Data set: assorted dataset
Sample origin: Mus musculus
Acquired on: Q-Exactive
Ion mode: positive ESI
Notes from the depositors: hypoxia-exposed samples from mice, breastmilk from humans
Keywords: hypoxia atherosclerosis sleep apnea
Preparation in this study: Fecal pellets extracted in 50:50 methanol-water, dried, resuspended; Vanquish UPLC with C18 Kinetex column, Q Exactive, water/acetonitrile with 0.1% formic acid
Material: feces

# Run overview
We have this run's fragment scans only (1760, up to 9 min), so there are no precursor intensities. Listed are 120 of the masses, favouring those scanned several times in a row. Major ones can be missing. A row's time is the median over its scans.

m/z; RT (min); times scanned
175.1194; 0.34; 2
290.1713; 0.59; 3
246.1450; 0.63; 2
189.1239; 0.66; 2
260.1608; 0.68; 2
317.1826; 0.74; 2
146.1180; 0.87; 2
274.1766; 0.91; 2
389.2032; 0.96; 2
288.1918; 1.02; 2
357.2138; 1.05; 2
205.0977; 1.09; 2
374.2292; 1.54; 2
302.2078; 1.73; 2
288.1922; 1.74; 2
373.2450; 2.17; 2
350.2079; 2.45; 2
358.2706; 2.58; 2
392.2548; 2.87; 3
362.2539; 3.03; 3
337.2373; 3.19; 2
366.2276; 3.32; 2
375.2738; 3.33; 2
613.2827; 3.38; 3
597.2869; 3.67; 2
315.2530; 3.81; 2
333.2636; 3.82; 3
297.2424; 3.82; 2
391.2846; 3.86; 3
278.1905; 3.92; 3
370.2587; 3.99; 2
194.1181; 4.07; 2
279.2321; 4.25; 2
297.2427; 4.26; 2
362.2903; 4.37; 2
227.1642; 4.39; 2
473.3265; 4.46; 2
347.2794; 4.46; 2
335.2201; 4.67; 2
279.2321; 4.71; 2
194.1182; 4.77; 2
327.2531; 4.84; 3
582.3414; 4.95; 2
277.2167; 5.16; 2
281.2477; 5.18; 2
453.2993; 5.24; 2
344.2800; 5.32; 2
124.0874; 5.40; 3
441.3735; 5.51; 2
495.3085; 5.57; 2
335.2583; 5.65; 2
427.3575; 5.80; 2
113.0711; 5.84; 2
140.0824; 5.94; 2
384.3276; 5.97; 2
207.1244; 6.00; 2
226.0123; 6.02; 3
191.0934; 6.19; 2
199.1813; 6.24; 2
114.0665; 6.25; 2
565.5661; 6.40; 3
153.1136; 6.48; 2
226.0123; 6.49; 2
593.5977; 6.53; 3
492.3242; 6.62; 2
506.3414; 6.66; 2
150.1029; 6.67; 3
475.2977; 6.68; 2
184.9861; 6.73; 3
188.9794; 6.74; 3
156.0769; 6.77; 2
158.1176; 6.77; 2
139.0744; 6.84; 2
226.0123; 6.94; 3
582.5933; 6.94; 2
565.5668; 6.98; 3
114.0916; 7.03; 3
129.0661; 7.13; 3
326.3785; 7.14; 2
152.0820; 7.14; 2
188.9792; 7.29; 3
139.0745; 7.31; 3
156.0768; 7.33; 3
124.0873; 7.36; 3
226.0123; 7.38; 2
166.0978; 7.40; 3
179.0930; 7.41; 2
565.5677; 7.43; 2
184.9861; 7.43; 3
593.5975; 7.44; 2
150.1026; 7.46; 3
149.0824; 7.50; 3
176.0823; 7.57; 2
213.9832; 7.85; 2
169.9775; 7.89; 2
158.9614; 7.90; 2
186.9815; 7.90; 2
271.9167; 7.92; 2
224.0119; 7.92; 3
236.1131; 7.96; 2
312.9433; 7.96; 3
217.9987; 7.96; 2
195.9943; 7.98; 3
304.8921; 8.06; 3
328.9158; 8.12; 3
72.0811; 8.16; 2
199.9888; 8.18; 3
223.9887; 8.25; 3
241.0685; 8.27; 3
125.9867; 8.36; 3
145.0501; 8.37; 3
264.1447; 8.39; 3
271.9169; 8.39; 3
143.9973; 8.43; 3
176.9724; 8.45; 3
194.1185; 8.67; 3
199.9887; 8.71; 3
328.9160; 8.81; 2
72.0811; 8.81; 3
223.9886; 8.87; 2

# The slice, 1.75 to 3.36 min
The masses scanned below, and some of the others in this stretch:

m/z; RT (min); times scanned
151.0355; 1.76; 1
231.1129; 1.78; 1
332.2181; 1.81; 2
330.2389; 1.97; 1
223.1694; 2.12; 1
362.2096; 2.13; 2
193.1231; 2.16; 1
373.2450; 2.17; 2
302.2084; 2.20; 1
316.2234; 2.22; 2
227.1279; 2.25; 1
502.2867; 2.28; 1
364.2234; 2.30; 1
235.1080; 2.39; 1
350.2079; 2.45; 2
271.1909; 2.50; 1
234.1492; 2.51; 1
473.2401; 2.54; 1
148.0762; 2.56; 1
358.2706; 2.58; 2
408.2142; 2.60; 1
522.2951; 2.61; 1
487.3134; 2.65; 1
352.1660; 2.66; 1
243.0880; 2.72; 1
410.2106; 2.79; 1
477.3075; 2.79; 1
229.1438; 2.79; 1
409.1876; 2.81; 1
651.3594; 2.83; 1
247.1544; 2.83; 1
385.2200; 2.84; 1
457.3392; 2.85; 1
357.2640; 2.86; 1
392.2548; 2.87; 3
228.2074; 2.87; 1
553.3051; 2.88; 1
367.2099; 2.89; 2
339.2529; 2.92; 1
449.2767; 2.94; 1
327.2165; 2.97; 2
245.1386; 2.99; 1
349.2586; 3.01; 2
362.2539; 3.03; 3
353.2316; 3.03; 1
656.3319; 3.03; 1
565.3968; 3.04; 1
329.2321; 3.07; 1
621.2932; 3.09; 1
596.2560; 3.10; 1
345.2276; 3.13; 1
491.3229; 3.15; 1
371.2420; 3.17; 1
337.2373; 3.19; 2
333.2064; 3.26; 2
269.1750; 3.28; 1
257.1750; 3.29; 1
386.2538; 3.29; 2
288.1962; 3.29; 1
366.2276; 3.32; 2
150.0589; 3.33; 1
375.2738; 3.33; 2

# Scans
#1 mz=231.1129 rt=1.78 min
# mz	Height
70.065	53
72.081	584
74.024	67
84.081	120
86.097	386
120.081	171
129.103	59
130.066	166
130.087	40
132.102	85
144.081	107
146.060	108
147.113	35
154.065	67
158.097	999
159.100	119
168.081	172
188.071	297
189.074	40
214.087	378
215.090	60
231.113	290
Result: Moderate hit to Tetrahydroharman-3-carboxylic acid, CC1NC(C(=O)O)Cc2c1[nH]c1ccccc21; C13H14N2O2 as [M+H]+. The formula is firmer than the structure. Class: Harmala alkaloids.
Assigned peaks:
231.113 = C13H15N2O2+ precursor
214.087 = C13H12NO2+ loss of NH3
188.071 = C11H10NO2+ loss of C2H5N
168.081 = C12H10N+ loss of CH5NO2
158.097 = C11H12N+ loss of C2H3NO2
154.065 = C11H8N+ loss of C2H7NO2
146.060 = C9H8NO+ loss of C4H7NO
144.081 = C10H10N+ loss of C3H5NO2
130.066 = C9H8N+
74.024 = C2H4NO2+

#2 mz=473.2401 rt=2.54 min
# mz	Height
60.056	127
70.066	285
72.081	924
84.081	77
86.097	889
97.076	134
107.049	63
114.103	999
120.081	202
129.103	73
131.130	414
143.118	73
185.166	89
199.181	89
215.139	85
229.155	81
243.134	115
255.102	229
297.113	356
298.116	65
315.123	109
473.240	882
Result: Best ion formula, uncertain: C24H33N4O6+. Another ion of the same compound would help confirm this. (p = 0.53).
Assigned peaks:
473.240 = C24H33N4O6+ precursor
315.123 = C18H19O5+
297.113 = C18H17O4+
255.102 = C16H15O3+
243.134 = C11H19N2O4+
229.155 = C11H21N2O3+
215.139 = C10H19N2O3+
199.181 = C11H23N2O+
185.166 = C10H21N2O+
143.118 = C7H15N2O+
131.130 = C5H15N4+
129.103 = C6H13N2O+
120.081 = C8H10N+
114.103 = C5H12N3+
107.049 = C7H7O+
97.076 = C5H9N2+
86.097 = C5H12N+
84.081 = C5H10N+
72.081 = C4H10N+
70.066 = C4H8N+

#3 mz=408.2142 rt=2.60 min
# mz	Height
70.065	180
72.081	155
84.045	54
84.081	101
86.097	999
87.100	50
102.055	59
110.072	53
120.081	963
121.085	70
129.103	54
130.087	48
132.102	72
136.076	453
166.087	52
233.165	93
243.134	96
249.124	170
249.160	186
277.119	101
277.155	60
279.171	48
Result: Likely formula C20H29N3O6 ([M+H]+, ion C20H30N3O6+). (p = 0.97). Class: Polypeptides.
Assigned peaks:
279.171 = C15H23N2O3+
277.155 = C15H21N2O3+
277.119 = C14H17N2O4+
249.160 = C14H21N2O2+
249.124 = C13H17N2O3+
243.134 = C11H19N2O4+
233.165 = C14H21N2O+
166.087 = C9H12NO2+
136.076 = C8H10NO+
132.102 = C6H14NO2+
130.087 = C6H12NO2+
129.103 = C6H13N2O+
120.081 = C8H10N+
110.072 = C5H8N3+
102.055 = C4H8NO2+
86.097 = C5H12N+
84.081 = C5H10N+
84.045 = C4H6NO+
72.081 = C4H10N+
70.065 = C4H8N+
Candidates for C20H29N3O6 [M+H]+, with the chance of each:
0.08 Glu-Leu-Phe, CC(C)CC(NC(=O)C(N)CCC(=O)O)C(=O)NC(Cc1ccccc1)C(=O)O
0.03 Glu-Ile-Phe, CCC(C)C(NC(=O)C(N)CCC(=O)O)C(=O)NC(Cc1ccccc1)C(=O)O
0.89 other

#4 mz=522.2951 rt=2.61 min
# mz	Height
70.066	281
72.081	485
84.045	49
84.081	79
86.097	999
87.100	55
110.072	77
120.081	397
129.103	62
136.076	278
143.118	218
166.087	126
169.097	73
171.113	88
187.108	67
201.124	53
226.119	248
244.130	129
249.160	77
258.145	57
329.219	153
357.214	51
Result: Best ion formula, uncertain: C25H40N5O7+. (p = 0.72).
Assigned peaks:
357.214 = C16H29N4O5+
329.219 = C15H29N4O4+
258.145 = C11H20N3O4+
249.160 = C14H21N2O2+
244.130 = C10H18N3O4+
226.119 = C10H16N3O3+
201.124 = C9H17N2O3+
187.108 = C8H15N2O3+
171.113 = C8H15N2O2+
169.097 = C8H13N2O2+
166.087 = C9H12NO2+
143.118 = C7H15N2O+
136.076 = C8H10NO+
129.103 = C6H13N2O+
120.081 = C8H10N+
110.072 = C5H8N3+
86.097 = C5H12N+
84.081 = C5H10N+
84.045 = C4H6NO+
72.081 = C4H10N+
70.066 = C4H8N+

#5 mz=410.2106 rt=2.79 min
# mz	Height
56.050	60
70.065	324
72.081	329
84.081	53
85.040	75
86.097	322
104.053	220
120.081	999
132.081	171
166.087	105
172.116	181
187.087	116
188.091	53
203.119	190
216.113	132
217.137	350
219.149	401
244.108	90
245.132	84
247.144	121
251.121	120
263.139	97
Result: [M+H]+ of C20H31N3O4S; a weak lead is Leu-Met-Phe, CSCCC(NC(=O)C(N)CC(C)C)C(=O)NC(Cc1ccccc1)C(=O)O or something close to it. (p = 0.52).
Assigned peaks:
263.139 = C14H19N2O3+
251.121 = C13H19N2OS+
247.144 = C14H19N2O2+
245.132 = C11H21N2O2S+
244.108 = C13H14N3O2+
219.149 = C13H19N2O+
217.137 = C10H21N2OS+
216.113 = C12H14N3O+
203.119 = C12H15N2O+
187.087 = C11H11N2O+
172.116 = C9H18NS+
166.087 = C9H12NO2+
132.081 = C9H10N+
120.081 = C8H10N+
104.053 = C4H10NS+
86.097 = C5H12N+
85.040 = C3H5N2O+
84.081 = C5H10N+
72.081 = C4H10N+
70.065 = C4H8N+
56.050 = C3H6N+

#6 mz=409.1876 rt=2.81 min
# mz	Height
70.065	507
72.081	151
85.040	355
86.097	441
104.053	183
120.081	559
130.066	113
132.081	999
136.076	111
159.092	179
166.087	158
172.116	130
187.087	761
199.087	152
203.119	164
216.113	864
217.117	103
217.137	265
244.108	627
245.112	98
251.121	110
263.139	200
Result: Ion formula C22H25N4O4+; adduct and structure open. (p = 1.00). Class: Carboxylic acids and derivatives.
Assigned peaks:
263.139 = C14H19N2O3+
244.108 = C13H14N3O2+
216.113 = C12H14N3O+
203.119 = C12H15N2O+
199.087 = C12H11N2O+
187.087 = C11H11N2O+
166.087 = C9H12NO2+
159.092 = C10H11N2+
136.076 = C8H10NO+
132.081 = C9H10N+
130.066 = C9H8N+
120.081 = C8H10N+
86.097 = C5H12N+
85.040 = C3H5N2O+
72.081 = C4H10N+
70.065 = C4H8N+

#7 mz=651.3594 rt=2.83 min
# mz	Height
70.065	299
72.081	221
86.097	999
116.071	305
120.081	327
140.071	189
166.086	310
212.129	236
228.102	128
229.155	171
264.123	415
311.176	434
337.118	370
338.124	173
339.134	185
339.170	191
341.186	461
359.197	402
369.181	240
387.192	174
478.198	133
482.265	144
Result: Best ion formula, uncertain: C32H51N4O10+. (p = 0.64).
Assigned peaks:
387.192 = C21H27N2O5+
369.181 = C21H25N2O4+
359.197 = C20H27N2O4+
341.186 = C20H25N2O3+
339.170 = C20H23N2O3+
339.134 = C19H19N2O4+
337.118 = C19H17N2O4+
311.176 = C19H23N2O2+
264.123 = C14H18NO4+
229.155 = C11H21N2O3+
228.102 = C14H14NO2+
212.129 = C11H18NO3+
166.086 = C9H12NO2+
140.071 = C7H10NO2+
120.081 = C8H10N+
116.071 = C5H10NO2+
86.097 = C5H12N+
72.081 = C4H10N+
70.065 = C4H8N+

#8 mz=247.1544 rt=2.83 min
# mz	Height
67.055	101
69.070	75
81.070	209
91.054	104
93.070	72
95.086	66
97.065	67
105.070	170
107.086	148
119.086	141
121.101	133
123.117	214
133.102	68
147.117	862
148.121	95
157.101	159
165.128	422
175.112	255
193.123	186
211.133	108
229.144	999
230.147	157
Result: Likely formula C12H22O5 ([M+H]+, ion C12H23O5+). (p = 0.98).
Assigned peaks:
229.144 = C12H21O4+ loss of H2O
211.133 = C12H19O3+ loss of 2 H2O
193.123 = C12H17O2+ loss of 3 H2O
175.112 = C12H15O+
165.128 = C11H17O+
157.101 = C12H13+
147.117 = C11H15+
133.102 = C10H13+
123.117 = C9H15+
121.101 = C9H13+
119.086 = C9H11+
107.086 = C8H11+
105.070 = C8H9+
97.065 = C6H9O+
95.086 = C7H11+
93.070 = C7H9+
91.054 = C7H7+
81.070 = C6H9+
69.070 = C5H9+
67.055 = C5H7+

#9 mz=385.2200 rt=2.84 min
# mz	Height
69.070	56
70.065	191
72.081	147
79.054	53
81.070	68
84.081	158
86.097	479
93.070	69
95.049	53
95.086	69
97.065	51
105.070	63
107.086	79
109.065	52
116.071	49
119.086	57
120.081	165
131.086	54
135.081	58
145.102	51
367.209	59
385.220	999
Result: Level 4: C16H28N6O5 | [M+H]+.
Assigned peaks:
385.220 = C16H29N6O5+ precursor
367.209 = C16H27N6O4+ loss of H2O
145.102 = C11H13+
135.081 = C9H11O+
131.086 = C10H11+
120.081 = C8H10N+
119.086 = C9H11+
116.071 = C5H10NO2+
109.065 = C7H9O+
107.086 = C8H11+
105.070 = C8H9+
97.065 = C6H9O+
95.086 = C7H11+
95.049 = C6H7O+
93.070 = C7H9+
86.097 = C5H12N+
84.081 = C5H10N+
81.070 = C6H9+
79.054 = C6H7+
72.081 = C4H10N+
70.065 = C4H8N+
69.070 = C5H9+

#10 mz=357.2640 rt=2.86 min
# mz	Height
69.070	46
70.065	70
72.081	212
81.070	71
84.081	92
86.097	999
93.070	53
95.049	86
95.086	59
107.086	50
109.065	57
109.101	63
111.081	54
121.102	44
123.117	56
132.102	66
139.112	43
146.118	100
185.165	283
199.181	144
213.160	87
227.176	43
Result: Low-mass fragments fit 146.118 C7H16NO2+, 132.102 C6H14NO2+, 123.117 C9H15+, 111.081 C7H11O+, 109.101 C8H13+, 109.065 C7H9O+, 95.086 C7H11+, 95.049 C6H7O+, 93.070 C7H9+, 86.097 C5H12N+, 84.081 C5H10N+, 81.070 C6H9+, 72.081 C4H10N+, 70.065 C4H8N+. Often a marker: 86.097 (leucine or isoleucine immonium); isomers are possible. Formula: undetermined. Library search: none.

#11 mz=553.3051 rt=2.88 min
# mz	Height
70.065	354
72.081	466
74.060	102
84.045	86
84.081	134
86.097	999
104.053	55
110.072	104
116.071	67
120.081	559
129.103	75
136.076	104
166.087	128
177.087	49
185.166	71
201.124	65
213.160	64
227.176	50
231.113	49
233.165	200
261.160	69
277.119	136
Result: Low-mass fragments fit 166.087 C9H12NO2+, 136.076 C8H10NO+, 129.103 C6H13N2O+, 120.081 C8H10N+, 116.071 C5H10NO2+, 110.072 C5H8N3+, 86.097 C5H12N+, 84.081 C5H10N+, 84.045 C4H6NO+, 74.060 C3H8NO+, 72.081 C4H10N+, 70.065 C4H8N+. Often a marker: 120.081 (phenylalanine immonium), 86.097 (leucine or isoleucine immonium), 70.065 (proline immonium); isomers are possible. Formula candidates: C27H45N4O6S+ 0.10. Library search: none.

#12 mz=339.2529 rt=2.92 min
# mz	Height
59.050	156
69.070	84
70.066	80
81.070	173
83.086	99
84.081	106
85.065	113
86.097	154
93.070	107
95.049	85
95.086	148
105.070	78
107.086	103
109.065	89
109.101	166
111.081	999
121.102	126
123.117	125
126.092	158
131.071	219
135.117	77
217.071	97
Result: Low-mass fragments fit 135.117 C10H15+, 131.071 C6H11O3+, 126.092 C7H12NO+, 123.117 C9H15+, 121.102 C9H13+, 111.081 C7H11O+, 109.101 C8H13+, 109.065 C7H9O+, 107.086 C8H11+, 105.070 C8H9+, 95.086 C7H11+, 95.049 C6H7O+, 93.070 C7H9+, 86.097 C5H12N+, 85.065 C5H9O+, 84.081 C5H10N+, 83.086 C6H11+, 81.070 C6H9+, 70.066 C4H8N+, 69.070 C5H9+, 59.050 C3H7O+. Often a marker: 86.097 (leucine or isoleucine immonium); isomers are possible. Formula: undetermined. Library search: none.

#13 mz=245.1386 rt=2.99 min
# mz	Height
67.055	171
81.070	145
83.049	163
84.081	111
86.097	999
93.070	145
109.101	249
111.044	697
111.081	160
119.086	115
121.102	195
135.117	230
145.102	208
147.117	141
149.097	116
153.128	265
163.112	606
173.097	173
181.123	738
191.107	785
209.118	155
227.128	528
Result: Mass differences fit H2O to 227.128, 2 H2O to 209.118, 3 H2O to 191.107, CH2O2 + H2O to 181.123. Low-mass fragments fit 153.128 C10H17O+, 135.117 C10H15+, 121.102 C9H13+, 111.081 C7H11O+, 111.044 C6H7O2+, 109.101 C8H13+, 93.070 C7H9+, 86.097 C5H12N+, 84.081 C5H10N+, 83.049 C5H7O+, 81.070 C6H9+, 67.055 C5H7+. Often a marker: 86.097 (leucine or isoleucine immonium); isomers are possible. Formula: undetermined. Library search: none.

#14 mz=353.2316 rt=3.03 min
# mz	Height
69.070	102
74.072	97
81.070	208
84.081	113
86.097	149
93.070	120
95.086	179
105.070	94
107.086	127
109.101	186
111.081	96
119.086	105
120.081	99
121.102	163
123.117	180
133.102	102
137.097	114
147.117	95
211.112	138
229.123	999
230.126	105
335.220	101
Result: Low-mass fragments fit 147.117 C11H15+, 137.097 C9H13O+, 133.102 C10H13+, 123.117 C9H15+, 121.102 C9H13+, 120.081 C8H10N+, 119.086 C9H11+, 111.081 C7H11O+, 109.101 C8H13+, 107.086 C8H11+, 105.070 C8H9+, 95.086 C7H11+, 93.070 C7H9+, 86.097 C5H12N+, 84.081 C5H10N+, 81.070 C6H9+, 74.072 C2H8N3+, 69.070 C5H9+. Formula: undetermined. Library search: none.

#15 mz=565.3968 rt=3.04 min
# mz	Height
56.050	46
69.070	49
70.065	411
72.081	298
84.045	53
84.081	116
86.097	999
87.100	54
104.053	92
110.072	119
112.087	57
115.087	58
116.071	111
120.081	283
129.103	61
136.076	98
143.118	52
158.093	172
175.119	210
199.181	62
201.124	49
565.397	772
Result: [M+H]+ of C30H52N4O6; probably Arg-CA, CC(CCC(=O)NC(CCCNC(=N)N)C(=O)O)C1CCC2C3C(O)CC4CC(O)CCC4(C)C3CC(O)C12C or a near isomer. (p = 0.86). Class: Steroids and steroid derivatives. A better scan would help confirm this.
Assigned peaks:
565.397 = C30H53N4O6+ precursor
201.124 = C9H17N2O3+
199.181 = C11H23N2O+
175.119 = C6H15N4O2+
158.093 = C6H12N3O2+
143.118 = C7H15N2O+
136.076 = C8H10NO+
129.103 = C6H13N2O+
120.081 = C8H10N+
116.071 = C5H10NO2+
115.087 = C5H11N2O+
112.087 = C5H10N3+
110.072 = C5H8N3+
86.097 = C5H12N+
84.081 = C5H10N+
84.045 = C4H6NO+
72.081 = C4H10N+
70.065 = C4H8N+
69.070 = C5H9+
56.050 = C3H6N+

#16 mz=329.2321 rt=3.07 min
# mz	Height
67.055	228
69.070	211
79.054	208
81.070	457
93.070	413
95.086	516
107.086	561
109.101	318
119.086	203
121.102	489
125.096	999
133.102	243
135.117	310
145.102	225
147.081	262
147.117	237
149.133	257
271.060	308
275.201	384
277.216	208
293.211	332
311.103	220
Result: Mass differences fit 2 H2O to 293.211, 3 H2O to 275.201. Low-mass fragments fit 149.133 C11H17+, 147.117 C11H15+, 145.102 C11H13+, 135.117 C10H15+, 133.102 C10H13+, 125.096 C8H13O+, 121.102 C9H13+, 119.086 C9H11+, 109.101 C8H13+, 107.086 C8H11+, 95.086 C7H11+, 93.070 C7H9+, 81.070 C6H9+, 79.054 C6H7+, 69.070 C5H9+, 67.055 C5H7+. Formula: undetermined. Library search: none.

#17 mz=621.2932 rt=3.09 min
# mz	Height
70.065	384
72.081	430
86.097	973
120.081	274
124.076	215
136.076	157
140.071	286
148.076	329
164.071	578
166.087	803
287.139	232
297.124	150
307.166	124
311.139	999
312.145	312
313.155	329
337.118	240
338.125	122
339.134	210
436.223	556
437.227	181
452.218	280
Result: Likely formula C33H40N4O8 ([M+H]+, ion C33H41N4O8+). (p = 0.91). Class: Tetrapyrroles and derivatives. A better scan would help confirm this.
Assigned peaks:
452.218 = C25H30N3O5+
436.223 = C25H30N3O4+
339.134 = C19H19N2O4+
338.125 = C16H20NO7+
337.118 = C19H17N2O4+
313.155 = C18H21N2O3+
311.139 = C18H19N2O3+
307.166 = C16H23N2O4+
297.124 = C17H17N2O3+
287.139 = C16H19N2O3+
166.087 = C9H12NO2+
164.071 = C9H10NO2+
148.076 = C9H10NO+
140.071 = C7H10NO2+
136.076 = C8H10NO+
124.076 = C7H10NO+
120.081 = C8H10N+
86.097 = C5H12N+
72.081 = C4H10N+
70.065 = C4H8N+

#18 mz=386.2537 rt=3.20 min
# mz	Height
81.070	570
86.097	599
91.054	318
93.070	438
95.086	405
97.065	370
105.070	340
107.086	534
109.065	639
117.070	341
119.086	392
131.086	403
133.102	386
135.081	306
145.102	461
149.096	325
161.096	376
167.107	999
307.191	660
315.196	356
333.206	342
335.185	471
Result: Ion formula C20H36NO6+; adduct and structure open. (p = 0.99).
Assigned peaks:
333.206 = C20H29O4+ loss of 2 H2O + NH3
315.196 = C20H27O3+
307.191 = C18H27O4+
167.107 = C10H15O2+
161.096 = C11H13O+
149.096 = C10H13O+
145.102 = C11H13+
135.081 = C9H11O+
133.102 = C10H13+
131.086 = C10H11+
119.086 = C9H11+
117.070 = C9H9+
109.065 = C7H9O+
107.086 = C8H11+
105.070 = C8H9+
97.065 = C6H9O+
95.086 = C7H11+
93.070 = C7H9+
91.054 = C7H7+
81.070 = C6H9+

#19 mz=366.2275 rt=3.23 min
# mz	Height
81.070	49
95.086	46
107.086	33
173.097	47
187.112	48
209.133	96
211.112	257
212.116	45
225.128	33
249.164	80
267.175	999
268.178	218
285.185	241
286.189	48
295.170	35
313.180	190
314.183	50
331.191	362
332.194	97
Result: Likely formula C20H28O5 ([M+NH4]+, ion C20H32NO5+). (p = 0.94). Class: Prenol lipids.
Assigned peaks:
331.191 = C20H27O4+ loss of H2O + NH3
313.180 = C20H25O3+ loss of 2 H2O + NH3
285.185 = C19H25O2+
267.175 = C19H23O+
249.164 = C19H21+
187.112 = C13H15O+
173.097 = C12H13O+
95.086 = C7H11+
81.070 = C6H9+

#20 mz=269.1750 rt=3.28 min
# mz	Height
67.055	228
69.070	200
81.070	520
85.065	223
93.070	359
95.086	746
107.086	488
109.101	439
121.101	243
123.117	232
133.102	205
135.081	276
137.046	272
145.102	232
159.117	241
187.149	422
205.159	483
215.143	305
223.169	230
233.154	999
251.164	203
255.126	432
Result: Mass differences fit 2 H2O to 233.154, 3 H2O to 215.143, CH2O2 + H2O to 205.159, C6H10O4 to 123.117. Low-mass fragments fit 135.081 C9H11O+, 133.102 C10H13+, 123.117 C9H15+, 121.101 C9H13+, 109.101 C8H13+, 107.086 C8H11+, 95.086 C7H11+, 93.070 C7H9+, 85.065 C5H9O+, 81.070 C6H9+, 69.070 C5H9+, 67.055 C5H7+. Formula: undetermined. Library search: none.

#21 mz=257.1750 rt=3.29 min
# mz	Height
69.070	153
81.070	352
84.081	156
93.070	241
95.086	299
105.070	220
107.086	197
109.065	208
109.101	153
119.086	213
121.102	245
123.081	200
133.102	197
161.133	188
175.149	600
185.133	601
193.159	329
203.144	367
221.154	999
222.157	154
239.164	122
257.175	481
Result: Mass differences fit H2O to 239.164, 2 H2O to 221.154, 3 H2O to 203.144, CH2O2 + H2O to 193.159. Low-mass fragments fit 123.081 C8H11O+, 121.102 C9H13+, 109.101 C8H13+, 109.065 C7H9O+, 107.086 C8H11+, 95.086 C7H11+, 93.070 C7H9+, 84.081 C5H10N+, 81.070 C6H9+, 69.070 C5H9+. Often a marker: 84.081 (lysine or pipecolate immonium); isomers are possible. Formula: undetermined. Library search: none.

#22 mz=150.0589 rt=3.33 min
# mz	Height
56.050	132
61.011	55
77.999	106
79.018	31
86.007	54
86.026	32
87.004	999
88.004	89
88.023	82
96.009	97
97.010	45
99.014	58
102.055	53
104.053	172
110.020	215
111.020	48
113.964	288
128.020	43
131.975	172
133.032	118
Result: Ion formula C5H12NO2S+; adduct and structure open. Much of the strong signal is not assigned to this ion.

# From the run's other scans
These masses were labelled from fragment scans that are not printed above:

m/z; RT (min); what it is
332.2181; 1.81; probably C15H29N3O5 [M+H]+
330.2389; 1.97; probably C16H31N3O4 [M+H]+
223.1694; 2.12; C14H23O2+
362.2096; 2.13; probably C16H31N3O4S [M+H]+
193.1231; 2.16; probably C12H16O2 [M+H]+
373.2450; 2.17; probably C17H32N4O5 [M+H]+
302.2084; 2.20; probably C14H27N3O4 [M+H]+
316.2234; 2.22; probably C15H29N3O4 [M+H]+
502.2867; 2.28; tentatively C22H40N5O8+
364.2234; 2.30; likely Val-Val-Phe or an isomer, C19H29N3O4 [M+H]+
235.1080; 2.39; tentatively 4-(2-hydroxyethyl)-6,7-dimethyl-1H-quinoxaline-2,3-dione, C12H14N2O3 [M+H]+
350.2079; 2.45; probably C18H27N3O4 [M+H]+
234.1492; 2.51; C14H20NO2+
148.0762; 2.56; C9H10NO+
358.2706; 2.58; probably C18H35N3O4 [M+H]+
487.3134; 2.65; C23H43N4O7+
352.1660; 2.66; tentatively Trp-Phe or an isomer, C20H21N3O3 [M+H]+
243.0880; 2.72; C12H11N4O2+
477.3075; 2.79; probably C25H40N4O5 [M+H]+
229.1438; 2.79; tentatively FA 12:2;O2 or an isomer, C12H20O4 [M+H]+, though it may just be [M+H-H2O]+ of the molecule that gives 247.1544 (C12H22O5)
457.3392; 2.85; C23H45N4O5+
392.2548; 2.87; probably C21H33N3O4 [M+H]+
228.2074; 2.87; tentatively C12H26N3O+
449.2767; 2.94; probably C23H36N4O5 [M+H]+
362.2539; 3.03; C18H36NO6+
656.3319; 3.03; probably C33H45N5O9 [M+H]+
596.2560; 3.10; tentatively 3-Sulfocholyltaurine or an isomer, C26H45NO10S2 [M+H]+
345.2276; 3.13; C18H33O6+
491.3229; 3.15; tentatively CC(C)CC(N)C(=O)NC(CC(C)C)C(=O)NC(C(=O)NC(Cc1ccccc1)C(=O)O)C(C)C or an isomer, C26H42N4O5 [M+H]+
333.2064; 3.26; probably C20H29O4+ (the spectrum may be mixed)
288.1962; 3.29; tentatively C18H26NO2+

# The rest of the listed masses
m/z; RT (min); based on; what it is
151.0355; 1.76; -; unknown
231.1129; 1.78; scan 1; tentatively Tetrahydroharman-3-carboxylic acid or an isomer, C13H14N2O2 [M+H]+
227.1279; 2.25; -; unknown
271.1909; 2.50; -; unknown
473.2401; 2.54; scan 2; tentatively C24H33N4O6+
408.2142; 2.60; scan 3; probably C20H29N3O6 [M+H]+
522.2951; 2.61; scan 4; tentatively C25H40N5O7+
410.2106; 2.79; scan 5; tentatively Leu-Met-Phe or an isomer, C20H31N3O4S [M+H]+
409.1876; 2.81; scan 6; C22H25N4O4+
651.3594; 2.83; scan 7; tentatively C32H51N4O10+
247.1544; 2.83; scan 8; probably C12H22O5 [M+H]+
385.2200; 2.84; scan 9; probably C16H28N6O5 [M+H]+
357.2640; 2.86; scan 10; unknown
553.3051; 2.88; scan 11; unknown
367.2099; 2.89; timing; probably [M+H-H2O]+ of the molecule that gives 385.2200 (C16H28N6O5)
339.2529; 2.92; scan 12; unknown
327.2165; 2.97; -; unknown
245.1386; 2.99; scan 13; unknown
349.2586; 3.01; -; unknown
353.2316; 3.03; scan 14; unknown
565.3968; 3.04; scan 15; likely Arg-CA or an isomer, C30H52N4O6 [M+H]+
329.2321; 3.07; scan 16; unknown
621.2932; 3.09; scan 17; probably C33H40N4O8 [M+H]+
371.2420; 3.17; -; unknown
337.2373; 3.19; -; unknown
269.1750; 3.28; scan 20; unknown
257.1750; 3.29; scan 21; unknown
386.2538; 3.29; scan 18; C20H36NO6+
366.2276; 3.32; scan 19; probably C20H28O5 [M+NH4]+
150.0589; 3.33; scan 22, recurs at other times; probably C5H12NO2S+ (the spectrum may be mixed) (perhaps background, or a peak's tail)
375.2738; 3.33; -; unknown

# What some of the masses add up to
- At 2.84 min, 2 masses probably come from one molecule, C16H28N6O5: 385.2200 [M+H]+ and 367.2099 [M+H-H2O]+.